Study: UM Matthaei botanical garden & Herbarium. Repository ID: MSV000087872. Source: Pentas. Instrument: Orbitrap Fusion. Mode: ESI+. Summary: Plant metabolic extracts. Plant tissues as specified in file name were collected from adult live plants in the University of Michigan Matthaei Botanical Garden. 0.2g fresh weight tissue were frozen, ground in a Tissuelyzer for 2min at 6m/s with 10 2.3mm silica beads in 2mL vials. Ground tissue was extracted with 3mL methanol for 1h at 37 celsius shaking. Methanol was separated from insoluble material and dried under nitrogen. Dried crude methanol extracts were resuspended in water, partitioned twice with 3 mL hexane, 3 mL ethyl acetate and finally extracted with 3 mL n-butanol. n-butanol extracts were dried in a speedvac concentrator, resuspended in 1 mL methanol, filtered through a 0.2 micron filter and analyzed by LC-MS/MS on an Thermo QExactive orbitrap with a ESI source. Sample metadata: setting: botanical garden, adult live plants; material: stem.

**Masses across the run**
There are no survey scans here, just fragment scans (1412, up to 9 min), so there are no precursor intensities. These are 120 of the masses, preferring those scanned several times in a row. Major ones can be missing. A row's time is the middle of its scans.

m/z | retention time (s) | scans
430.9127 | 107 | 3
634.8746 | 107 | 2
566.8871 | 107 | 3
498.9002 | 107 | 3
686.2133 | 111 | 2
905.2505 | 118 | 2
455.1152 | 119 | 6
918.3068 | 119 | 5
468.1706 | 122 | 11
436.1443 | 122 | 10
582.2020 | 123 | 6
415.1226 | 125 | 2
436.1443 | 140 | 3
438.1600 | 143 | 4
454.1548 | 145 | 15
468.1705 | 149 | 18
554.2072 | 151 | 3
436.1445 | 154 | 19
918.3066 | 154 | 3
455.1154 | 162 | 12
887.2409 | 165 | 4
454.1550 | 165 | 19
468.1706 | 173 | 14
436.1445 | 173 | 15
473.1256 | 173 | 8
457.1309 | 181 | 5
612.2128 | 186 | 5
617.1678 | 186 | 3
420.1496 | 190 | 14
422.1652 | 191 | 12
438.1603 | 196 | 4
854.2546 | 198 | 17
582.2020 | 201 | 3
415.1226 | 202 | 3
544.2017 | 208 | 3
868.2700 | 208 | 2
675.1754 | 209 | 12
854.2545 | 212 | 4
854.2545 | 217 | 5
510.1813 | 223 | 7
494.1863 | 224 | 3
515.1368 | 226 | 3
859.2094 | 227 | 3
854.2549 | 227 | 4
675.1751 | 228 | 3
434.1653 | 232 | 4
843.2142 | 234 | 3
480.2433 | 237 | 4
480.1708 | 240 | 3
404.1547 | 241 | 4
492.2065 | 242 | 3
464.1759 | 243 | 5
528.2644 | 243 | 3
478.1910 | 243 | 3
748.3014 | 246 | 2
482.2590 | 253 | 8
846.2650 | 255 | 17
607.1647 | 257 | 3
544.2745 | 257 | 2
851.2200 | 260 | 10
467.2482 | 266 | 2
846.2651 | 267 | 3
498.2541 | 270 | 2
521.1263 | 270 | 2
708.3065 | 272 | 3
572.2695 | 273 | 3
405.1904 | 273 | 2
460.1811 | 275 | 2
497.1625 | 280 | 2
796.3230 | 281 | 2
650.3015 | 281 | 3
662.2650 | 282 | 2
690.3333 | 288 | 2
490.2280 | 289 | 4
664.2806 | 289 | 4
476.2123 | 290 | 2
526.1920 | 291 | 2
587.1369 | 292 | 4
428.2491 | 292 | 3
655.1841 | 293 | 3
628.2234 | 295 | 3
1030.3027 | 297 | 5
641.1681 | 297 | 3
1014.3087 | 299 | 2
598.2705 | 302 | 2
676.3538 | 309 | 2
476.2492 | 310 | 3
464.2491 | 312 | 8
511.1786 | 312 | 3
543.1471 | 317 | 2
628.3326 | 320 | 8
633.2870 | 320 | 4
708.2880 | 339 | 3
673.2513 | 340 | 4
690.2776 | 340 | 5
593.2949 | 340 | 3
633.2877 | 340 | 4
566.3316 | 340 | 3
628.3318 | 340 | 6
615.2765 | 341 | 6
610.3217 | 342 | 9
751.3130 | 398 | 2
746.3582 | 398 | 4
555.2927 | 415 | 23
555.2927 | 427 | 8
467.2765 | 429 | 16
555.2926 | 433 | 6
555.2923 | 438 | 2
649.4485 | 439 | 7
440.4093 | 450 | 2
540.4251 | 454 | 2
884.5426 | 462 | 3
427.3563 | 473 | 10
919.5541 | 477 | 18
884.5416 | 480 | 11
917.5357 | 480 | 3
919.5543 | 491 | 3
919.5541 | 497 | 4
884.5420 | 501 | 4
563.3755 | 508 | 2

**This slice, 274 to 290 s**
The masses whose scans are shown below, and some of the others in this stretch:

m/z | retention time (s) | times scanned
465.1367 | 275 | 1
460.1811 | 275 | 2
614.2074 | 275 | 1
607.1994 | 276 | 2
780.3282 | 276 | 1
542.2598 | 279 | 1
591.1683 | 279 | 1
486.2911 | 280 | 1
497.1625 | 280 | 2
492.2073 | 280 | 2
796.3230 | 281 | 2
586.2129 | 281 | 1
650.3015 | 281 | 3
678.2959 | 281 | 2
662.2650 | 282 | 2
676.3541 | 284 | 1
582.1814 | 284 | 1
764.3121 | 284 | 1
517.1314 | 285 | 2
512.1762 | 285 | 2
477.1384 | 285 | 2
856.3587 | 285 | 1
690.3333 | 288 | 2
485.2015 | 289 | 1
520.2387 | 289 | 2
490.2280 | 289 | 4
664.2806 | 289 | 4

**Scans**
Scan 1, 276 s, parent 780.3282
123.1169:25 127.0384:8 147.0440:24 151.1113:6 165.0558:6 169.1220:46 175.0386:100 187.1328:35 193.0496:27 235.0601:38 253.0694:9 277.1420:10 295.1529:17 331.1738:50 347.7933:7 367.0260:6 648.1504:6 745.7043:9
Fragments with one fitting formula: 169.1220 C10H17O2+, 151.1113 C10H15O+, 127.0384 C6H7O3+, 123.1169 C9H15+.

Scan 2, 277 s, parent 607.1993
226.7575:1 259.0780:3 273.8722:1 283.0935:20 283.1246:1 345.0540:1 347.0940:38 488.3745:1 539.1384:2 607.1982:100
Likely formula C27H36O14 ([M+Na]+, ion C27H36NaO14+). Confidence 0.99.
Structure candidates for C27H36O14 [M+Na]+, most likely first:
COc1cc2ccc(=O)oc2c(CC=C(C)C)c1OC1OC(COC2OC(CO)C(O)C(O)C2O)C(O)C(O)C1O (0.13)
none of these (0.87)
Peaks:
259.0780 C9H16NaO7+
283.0935 C15H16NaO4+
347.0940 C12H20NaO10+
607.1982 precursor

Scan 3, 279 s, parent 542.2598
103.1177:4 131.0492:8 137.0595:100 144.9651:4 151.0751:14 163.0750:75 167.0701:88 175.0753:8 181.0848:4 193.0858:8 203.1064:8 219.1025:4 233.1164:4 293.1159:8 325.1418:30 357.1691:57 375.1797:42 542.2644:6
Likely formula C26H36O11 ([M+NH4]+, ion C26H40NO11+). Confidence 1.00.
Peaks:
131.0492 C9H7O+
137.0595 C8H9O2+
151.0751 C9H11O2+
163.0750 C10H11O2+
167.0701 C9H11O3+
175.0753 C11H11O2+
181.0848 C10H13O3+
193.0858 C11H13O3+
203.1064 C13H15O2+
233.1164 C14H17O3+
293.1159 C19H17O3+
375.1797 C21H27O6+
542.2644 precursor

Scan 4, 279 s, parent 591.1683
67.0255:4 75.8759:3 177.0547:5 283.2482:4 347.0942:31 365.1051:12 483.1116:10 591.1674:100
Likely formula C26H32O14 ([M+Na]+, ion C26H32NaO14+). Confidence 0.95.
Structure candidates for C26H32O14 [M+Na]+, most likely first:
O=C(OCc1ccccc1)c1c(O)cccc1OC1OC(COC2OC(CO)C(O)C(O)C2O)C(O)C(O)C1O (in silico) (0.13)
none of these (0.87)
Peaks:
177.0547 C10H9O3+
347.0942 C12H20NaO10+
365.1051 C12H22NaO11+
591.1674 precursor

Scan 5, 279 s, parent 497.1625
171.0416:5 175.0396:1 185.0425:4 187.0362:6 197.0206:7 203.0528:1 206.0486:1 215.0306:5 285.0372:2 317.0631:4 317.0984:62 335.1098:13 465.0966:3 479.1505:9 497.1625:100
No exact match. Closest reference: Asperulosidic acid, CC(=O)OCC1=CC(O)C2C(C(=O)O)=COC(OC3OC(CO)C(O)C(O)C3O)C12 ([M+Na]+ 455.1160), shifted by +42.0470 (+C3H6). Formula C21H30O12, [M+Na]+. The scaffold is a hypothesis.
Peaks:
171.0416 C9H8NaO2+
175.0396 C10H7O3+
185.0425 C6H10NaO5+
187.0362 C9H8NaO3+
197.0206 C10H6NaO3+
203.0528 C6H12NaO6+
215.0306 C10H8NaO4+
317.0984 C15H18NaO6+
335.1098 C15H20NaO7+
479.1505 C21H28NaO11+ (loss of H2O)
497.1625 precursor

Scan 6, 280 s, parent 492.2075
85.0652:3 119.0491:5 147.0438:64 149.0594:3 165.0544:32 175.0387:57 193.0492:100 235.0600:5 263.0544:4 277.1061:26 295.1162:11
Appears at about the same time as scan 5, and together they fit one molecule, C21H30O12, as [M+Na]+ there and [M+NH4]+ here. That would make the ion C21H34NO12+.
Peaks:
119.0491 C8H7O+
147.0438 C9H7O2+
149.0594 C9H9O2+
165.0544 C9H9O3+
175.0387 C10H7O3+
193.0492 C10H9O4+
235.0600 C12H11O5+
295.1162 C15H19O6+

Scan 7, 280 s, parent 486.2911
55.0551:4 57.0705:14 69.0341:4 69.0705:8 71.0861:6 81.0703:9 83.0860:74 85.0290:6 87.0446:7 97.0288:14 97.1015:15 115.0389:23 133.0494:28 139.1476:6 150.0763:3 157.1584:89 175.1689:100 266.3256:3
Likely formula C21H40O11 ([M+NH4]+, ion C21H44NO11+). Confidence 0.98. Likely class: Fatty Acyls.
Peaks:
55.0551 C4H7+
57.0705 C4H9+
69.0705 C5H9+
71.0861 C5H11+
81.0703 C6H9+
83.0860 C6H11+
85.0290 C4H5O2+
87.0446 C4H7O2+
97.0288 C5H5O2+
97.1015 C7H13+
115.0389 C5H7O3+
133.0494 C5H9O4+
139.1476 C10H19+
157.1584 C10H21O+
175.1689 C10H23O2+

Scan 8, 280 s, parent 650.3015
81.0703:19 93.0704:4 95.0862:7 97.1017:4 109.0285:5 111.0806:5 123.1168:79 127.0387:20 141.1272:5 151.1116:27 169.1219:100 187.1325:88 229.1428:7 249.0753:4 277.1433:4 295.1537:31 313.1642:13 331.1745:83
Formula candidates: C29H48NO15+, score 0.86. Top candidate: [M+NH4]+ of C29H44O15. Under C29H48NO15+: fragment formulas: 331.1745 C16H27O7+, 313.1642 C16H25O6+, 295.1537 C16H23O5+, 277.1433 C16H21O4+, 229.1428 C12H21O4+, 187.1325 C10H19O3+, 169.1219 C10H17O2+, 151.1116 C10H15O+, 141.1272 C9H17O+, 127.0387 C6H7O3+, 123.1168 C9H15+, 111.0806 C7H11O+, 109.0285 C6H5O2+, 97.1017 C7H13+, 95.0862 C7H11+, 81.0703 C6H9+.

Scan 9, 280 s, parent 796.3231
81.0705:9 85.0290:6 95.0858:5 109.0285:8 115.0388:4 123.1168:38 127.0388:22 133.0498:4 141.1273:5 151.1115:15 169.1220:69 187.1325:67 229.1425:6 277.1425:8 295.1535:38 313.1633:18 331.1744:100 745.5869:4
Fragments with one fitting formula: 169.1220 C10H17O2+, 151.1115 C10H15O+, 141.1273 C9H17O+, 127.0388 C6H7O3+, 123.1168 C9H15+, 109.0285 C6H5O2+, 95.0858 C7H11+.

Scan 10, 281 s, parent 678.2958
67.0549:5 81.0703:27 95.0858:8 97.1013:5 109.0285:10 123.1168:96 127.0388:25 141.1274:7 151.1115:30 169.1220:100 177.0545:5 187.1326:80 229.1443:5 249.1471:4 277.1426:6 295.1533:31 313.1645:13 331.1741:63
Likely formula C30H44O16 ([M+NH4]+, ion C30H48NO16+). Confidence 0.96.
Peaks:
67.0549 C5H7+
81.0703 C6H9+
95.0858 C7H11+
97.1013 C7H13+
109.0285 C6H5O2+
123.1168 C9H15+
127.0388 C6H7O3+
141.1274 C9H17O+
151.1115 C10H15O+
169.1220 C10H17O2+
177.0545 C10H9O3+
187.1326 C10H19O3+
277.1426 C16H21O4+
295.1533 C16H23O5+
313.1645 C16H25O6+
331.1741 C16H27O7+

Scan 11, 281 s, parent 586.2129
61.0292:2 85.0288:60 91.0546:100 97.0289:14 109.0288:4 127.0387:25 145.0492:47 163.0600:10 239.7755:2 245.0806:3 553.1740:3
Elutes with scan 4, and the two masses fit one molecule, C26H32O14, as [M+Na]+ there and [M+NH4]+ here. The ion is then C26H36NO14+.
Peaks:
85.0288 C4H5O2+
91.0546 C7H7+
97.0289 C5H5O2+
109.0288 C6H5O2+
127.0387 C6H7O3+
145.0492 C6H9O4+
163.0600 C6H11O5+

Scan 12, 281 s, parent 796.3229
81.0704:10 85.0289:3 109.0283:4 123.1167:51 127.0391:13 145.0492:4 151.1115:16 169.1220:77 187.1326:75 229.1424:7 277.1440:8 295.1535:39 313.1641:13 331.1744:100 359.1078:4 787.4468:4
Fragments with one fitting formula: 169.1220 C10H17O2+, 151.1115 C10H15O+, 127.0391 C6H7O3+, 123.1167 C9H15+, 81.0704 C6H9+.

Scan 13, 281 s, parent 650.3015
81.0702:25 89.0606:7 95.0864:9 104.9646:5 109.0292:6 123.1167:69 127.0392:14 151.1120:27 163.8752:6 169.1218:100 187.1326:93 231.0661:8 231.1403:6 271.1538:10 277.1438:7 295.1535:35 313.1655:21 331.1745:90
Formula candidates: C29H48NO15+, score 0.72. Top candidate: [M+NH4]+ of C29H44O15. Under C29H48NO15+: fragments: 331.1745 C16H27O7+, 295.1535 C16H23O5+, 277.1438 C16H21O4+, 271.1538 C14H23O5+, 187.1326 C10H19O3+, 169.1218 C10H17O2+, 151.1120 C10H15O+, 127.0392 C6H7O3+, 123.1167 C9H15+, 81.0702 C6H9+.

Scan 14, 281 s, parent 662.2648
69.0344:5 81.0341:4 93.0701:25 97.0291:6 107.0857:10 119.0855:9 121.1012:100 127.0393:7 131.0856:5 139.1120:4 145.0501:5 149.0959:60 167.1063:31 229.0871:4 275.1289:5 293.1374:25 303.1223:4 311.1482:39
Likely formula C29H40O16 ([M+NH4]+, ion C29H44NO16+). Confidence 0.99.
Peaks:
69.0344 C4H5O+
93.0701 C7H9+
97.0291 C5H5O2+
107.0857 C8H11+
119.0855 C9H11+
121.1012 C9H13+
127.0393 C6H7O3+
131.0856 C10H11+
139.1120 C9H15O+
145.0501 C6H9O4+
149.0959 C10H13O+
167.1063 C10H15O2+
293.1374 C16H21O5+
303.1223 C17H19O5+
311.1482 C16H23O6+

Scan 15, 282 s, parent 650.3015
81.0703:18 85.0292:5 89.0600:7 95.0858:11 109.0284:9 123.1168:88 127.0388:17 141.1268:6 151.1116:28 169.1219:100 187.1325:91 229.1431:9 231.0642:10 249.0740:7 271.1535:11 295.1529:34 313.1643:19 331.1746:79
Formula candidates: C29H48NO15+, score 0.85. Top candidate: [M+NH4]+ of C29H44O15. Under C29H48NO15+: fragment formulas: 331.1746 C16H27O7+, 313.1643 C16H25O6+, 295.1529 C16H23O5+, 271.1535 C14H23O5+, 231.0642 C13H11O4+, 229.1431 C12H21O4+, 187.1325 C10H19O3+, 169.1219 C10H17O2+, 151.1116 C10H15O+, 141.1268 C9H17O+, 127.0388 C6H7O3+, 123.1168 C9H15+, 109.0284 C6H5O2+, 95.0858 C7H11+, 89.0600 C4H9O2+, 85.0292 C4H5O2+, 81.0703 C6H9+.

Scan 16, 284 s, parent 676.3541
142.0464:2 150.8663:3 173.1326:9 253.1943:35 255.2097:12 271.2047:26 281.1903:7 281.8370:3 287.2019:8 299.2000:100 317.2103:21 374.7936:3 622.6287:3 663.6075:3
Likely formula C32H50O14 ([M+NH4]+, ion C32H54NO14+). Confidence 0.96. Likely class: Prenol lipids.
Peaks:
173.1326 C13H17+
253.1943 C19H25+
255.2097 C19H27+
271.2047 C19H27O+
281.1903 C20H25O+
299.2000 C20H27O2+
317.2103 C20H29O3+

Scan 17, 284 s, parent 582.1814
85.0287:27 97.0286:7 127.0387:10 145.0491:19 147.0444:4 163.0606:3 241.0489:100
Likely formula C26H28O14 ([M+NH4]+, ion C26H32NO14+). Confidence 0.99.
Peaks:
85.0287 C4H5O2+
97.0286 C5H5O2+
127.0387 C6H7O3+
145.0491 C6H9O4+
147.0444 C9H7O2+
241.0489 C14H9O4+

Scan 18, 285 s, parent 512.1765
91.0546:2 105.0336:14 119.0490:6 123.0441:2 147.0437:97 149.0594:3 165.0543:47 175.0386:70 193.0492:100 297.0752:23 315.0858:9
Tentatively O=C(O)C1=COC(OC2OC(CO)C(O)C(O)C2O)C2C(COC(=O)c3ccccc3)=CCC12O or a related isomer (C23H26O12, [M+NH4]+). Confidence 0.51. Likely class: Prenol lipids.
Structure candidates for C23H26O12 [M+NH4]+, most likely first:
O=C(O)C1=COC(OC2OC(CO)C(O)C(O)C2O)C2C(COC(=O)c3ccccc3)=CCC12O (0.20)
O=C(O)C1=COC(OC2OC(CO)C(O)C(O)C2O)C2C(COC(=O)c3ccccc3)=CC(O)C12 (0.18)
none of these (0.62)
Peaks:
105.0336 C7H5O+
119.0490 C8H7O+
147.0437 C9H7O2+
165.0543 C9H9O3+
175.0386 C10H7O3+
193.0492 C10H9O4+
315.0858 C17H15O6+

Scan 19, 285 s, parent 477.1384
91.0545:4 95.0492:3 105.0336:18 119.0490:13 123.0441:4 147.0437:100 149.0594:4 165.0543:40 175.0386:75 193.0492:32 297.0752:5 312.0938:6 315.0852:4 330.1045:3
Appears at about the same time as scan 18, and together they fit one molecule, C23H26O12, as [M+NH4]+ there and [M+H-H2O]+ here. From this scan alone: Tentatively O=C1OC2C=C(COC(=O)c3ccccc3)C3C(OC4OC(CO)C(O)C(O)C4O)OC=C1C23 or a related isomer (C23H24O11, [M+H]+). Confidence 0.51. Likely class: Prenol lipids.
Structure candidates, most likely first:
O=C1OC2C=C(COC(=O)c3ccccc3)C3C(OC4OC(CO)C(O)C(O)C4O)OC=C1C23 as [M+H]+ (0.35)
O=C(O)C1=COC(OC2OC(CO)C(O)C(O)C2O)C2C(COC(=O)c3ccccc3)=CC(O)C12 as [M+H-H2O]+ (0.08)
O=C(O)C1=COC(OC2OC(CO)C(O)C(O)C2O)C2C(COC(=O)c3ccccc3)=CCC12O as [M+H-H2O]+ (0.06)
none of these (0.51)
Peaks:
91.0545 C7H7+
105.0336 C7H5O+
119.0490 C8H7O+
147.0437 C9H7O2+
149.0594 C9H9O2+
165.0543 C9H9O3+
175.0386 C10H7O3+
193.0492 C10H9O4+
297.0752 C17H13O5+

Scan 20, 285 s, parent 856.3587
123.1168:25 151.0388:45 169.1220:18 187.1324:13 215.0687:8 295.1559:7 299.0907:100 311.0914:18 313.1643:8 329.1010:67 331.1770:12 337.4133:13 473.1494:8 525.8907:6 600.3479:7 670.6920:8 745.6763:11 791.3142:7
Fragments with one fitting formula: 169.1220 C10H17O2+, 123.1168 C9H15+.

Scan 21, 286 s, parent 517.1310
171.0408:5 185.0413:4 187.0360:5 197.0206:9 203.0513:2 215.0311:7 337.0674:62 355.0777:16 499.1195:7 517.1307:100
Elutes with scan 18, and together they fit one molecule, C23H26O12, as [M+NH4]+ there and [M+Na]+ here. So this ion is probably C23H26NaO12+.
Structure candidates for C23H26O12 [M+Na]+, most likely first:
O=C(O)C1=COC(OC2OC(CO)C(O)C(O)C2O)C2C(COC(=O)c3ccccc3)=CCC12O (0.44)
none of these (0.56)
Peaks:
171.0408 C9H8NaO2+
185.0413 C6H10NaO5+
187.0360 C9H8NaO3+
197.0206 C10H6NaO3+
215.0311 C10H8NaO4+
337.0674 C17H14NaO6+
355.0777 C17H16NaO7+
499.1195 C23H24NaO11+ (loss of H2O)
517.1307 precursor

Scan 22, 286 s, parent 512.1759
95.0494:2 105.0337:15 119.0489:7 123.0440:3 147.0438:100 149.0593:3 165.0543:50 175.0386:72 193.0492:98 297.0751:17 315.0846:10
Tentatively O=C(O)C1=COC(OC2OC(CO)C(O)C(O)C2O)C2C(COC(=O)c3ccccc3)=CCC12O or a related isomer (C23H26O12, [M+NH4]+). Confidence 0.51. Likely class: Prenol lipids.
Structure candidates for C23H26O12 [M+NH4]+, most likely first:
O=C(O)C1=COC(OC2OC(CO)C(O)C(O)C2O)C2C(COC(=O)c3ccccc3)=CCC12O (0.20)
O=C(O)C1=COC(OC2OC(CO)C(O)C(O)C2O)C2C(COC(=O)c3ccccc3)=CC(O)C12 (0.18)
none of these (0.62)
Peaks:
105.0337 C7H5O+
119.0489 C8H7O+
147.0438 C9H7O2+
165.0543 C9H9O3+
175.0386 C10H7O3+
193.0492 C10H9O4+
315.0846 C17H15O6+

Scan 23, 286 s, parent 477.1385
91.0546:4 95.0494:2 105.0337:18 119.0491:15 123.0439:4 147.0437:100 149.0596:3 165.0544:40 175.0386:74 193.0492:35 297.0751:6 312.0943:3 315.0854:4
Appears at about the same time as scan 18, and together they fit one molecule, C23H26O12, as [M+NH4]+ there and [M+H-H2O]+ here. Without that clue: Tentatively O=C1OC2C=C(COC(=O)c3ccccc3)C3C(OC4OC(CO)C(O)C(O)C4O)OC=C1C23 or a related isomer (C23H24O11, [M+H]+). Confidence 0.51. Likely class: Prenol lipids.
Structure candidates, most likely first:
O=C1OC2C=C(COC(=O)c3ccccc3)C3C(OC4OC(CO)C(O)C(O)C4O)OC=C1C23 as [M+H]+ (0.35)
O=C(O)C1=COC(OC2OC(CO)C(O)C(O)C2O)C2C(COC(=O)c3ccccc3)=CC(O)C12 as [M+H-H2O]+ (0.08)
O=C(O)C1=COC(OC2OC(CO)C(O)C(O)C2O)C2C(COC(=O)c3ccccc3)=CCC12O as [M+H-H2O]+ (0.06)
none of these (0.51)
Peaks:
105.0337 C7H5O+
119.0491 C8H7O+
123.0439 C7H7O2+
147.0437 C9H7O2+
165.0544 C9H9O3+
175.0386 C10H7O3+
193.0492 C10H9O4+
297.0751 C17H13O5+

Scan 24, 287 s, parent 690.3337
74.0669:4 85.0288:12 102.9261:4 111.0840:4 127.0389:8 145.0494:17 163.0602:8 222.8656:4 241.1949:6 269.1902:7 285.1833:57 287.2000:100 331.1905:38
Likely formula C32H48O15 ([M+NH4]+, ion C32H52NO15+). Confidence 0.98. Likely class: Prenol lipids.
Peaks:
85.0288 C4H5O2+
127.0389 C6H7O3+
145.0494 C6H9O4+
163.0602 C6H11O5+
241.1949 C18H25+
269.1902 C19H25O+
285.1833 C19H25O2+
287.2000 C19H27O2+
331.1905 C20H27O4+

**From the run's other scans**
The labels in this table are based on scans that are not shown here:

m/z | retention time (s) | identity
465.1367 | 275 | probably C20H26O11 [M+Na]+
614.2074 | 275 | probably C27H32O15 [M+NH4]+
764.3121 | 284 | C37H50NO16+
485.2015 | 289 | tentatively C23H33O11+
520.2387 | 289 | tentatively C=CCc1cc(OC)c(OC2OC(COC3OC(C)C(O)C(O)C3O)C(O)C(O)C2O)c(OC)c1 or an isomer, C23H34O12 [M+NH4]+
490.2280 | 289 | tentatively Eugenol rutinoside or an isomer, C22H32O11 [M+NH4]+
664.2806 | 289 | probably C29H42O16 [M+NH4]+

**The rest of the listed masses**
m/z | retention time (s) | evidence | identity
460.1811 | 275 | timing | probably [M+NH4]+ of the molecule that gives 465.1367 (C20H26O11)
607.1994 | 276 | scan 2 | probably C27H36O14 [M+Na]+
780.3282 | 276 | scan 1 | unlabelled
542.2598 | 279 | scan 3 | probably C26H36O11 [M+NH4]+
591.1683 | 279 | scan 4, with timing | probably [M+Na]+ of the molecule that gives 586.2129 (C26H32O14)
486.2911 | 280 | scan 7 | probably C21H40O11 [M+NH4]+
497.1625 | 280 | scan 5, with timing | probably [M+Na]+ of the molecule that gives 492.2073 (C21H30O12)
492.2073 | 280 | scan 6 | probably C21H30O12 [M+NH4]+
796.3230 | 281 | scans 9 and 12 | unlabelled
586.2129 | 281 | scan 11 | probably C26H32O14 [M+NH4]+
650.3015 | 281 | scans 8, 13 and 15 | unlabelled
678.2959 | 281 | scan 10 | probably C30H44O16 [M+NH4]+
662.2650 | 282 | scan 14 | probably C29H40O16 [M+NH4]+
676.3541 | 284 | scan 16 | probably C32H50O14 [M+NH4]+
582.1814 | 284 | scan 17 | probably C26H28O14 [M+NH4]+
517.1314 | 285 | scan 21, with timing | probably [M+Na]+ of the molecule that gives 512.1762 (C23H26O12)
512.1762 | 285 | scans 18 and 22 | tentatively O=C(O)C1=COC(OC2OC(CO)C(O)C(O)C2O)C2C(COC(=O)c3ccccc3)=CCC12O or an isomer, C23H26O12 [M+NH4]+
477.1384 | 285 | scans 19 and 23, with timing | tentatively O=C1OC2C=C(COC(=O)c3ccccc3)C3C(OC4OC(CO)C(O)C(O)C4O)OC=C1C23 or an isomer, C23H24O11 [M+H]+, though it may just be [M+H-H2O]+ of the molecule that gives 512.1762 (C23H26O12)
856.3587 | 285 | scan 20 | unlabelled
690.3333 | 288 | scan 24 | probably C32H48O15 [M+NH4]+

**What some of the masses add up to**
- At 275 s, 2 masses probably come from one molecule, C20H26O11: 465.1367 [M+Na]+ and 460.1811 [M+NH4]+.
- At 280 s, 2 masses probably come from one molecule, C21H30O12: 492.2073 [M+NH4]+ and 497.1625 [M+Na]+.
- At 281 s, 2 masses probably come from one molecule, C26H32O14: 586.2129 [M+NH4]+ and 591.1683 [M+Na]+.
- At 285 s, 2 masses probably come from one molecule, tentatively O=C(O)C1=COC(OC2OC(CO)C(O)C(O)C2O)C2C(COC(=O)c3ccccc3)=CCC12O or an isomer (C23H26O12): 512.1762 [M+NH4]+ and 517.1314 [M+Na]+.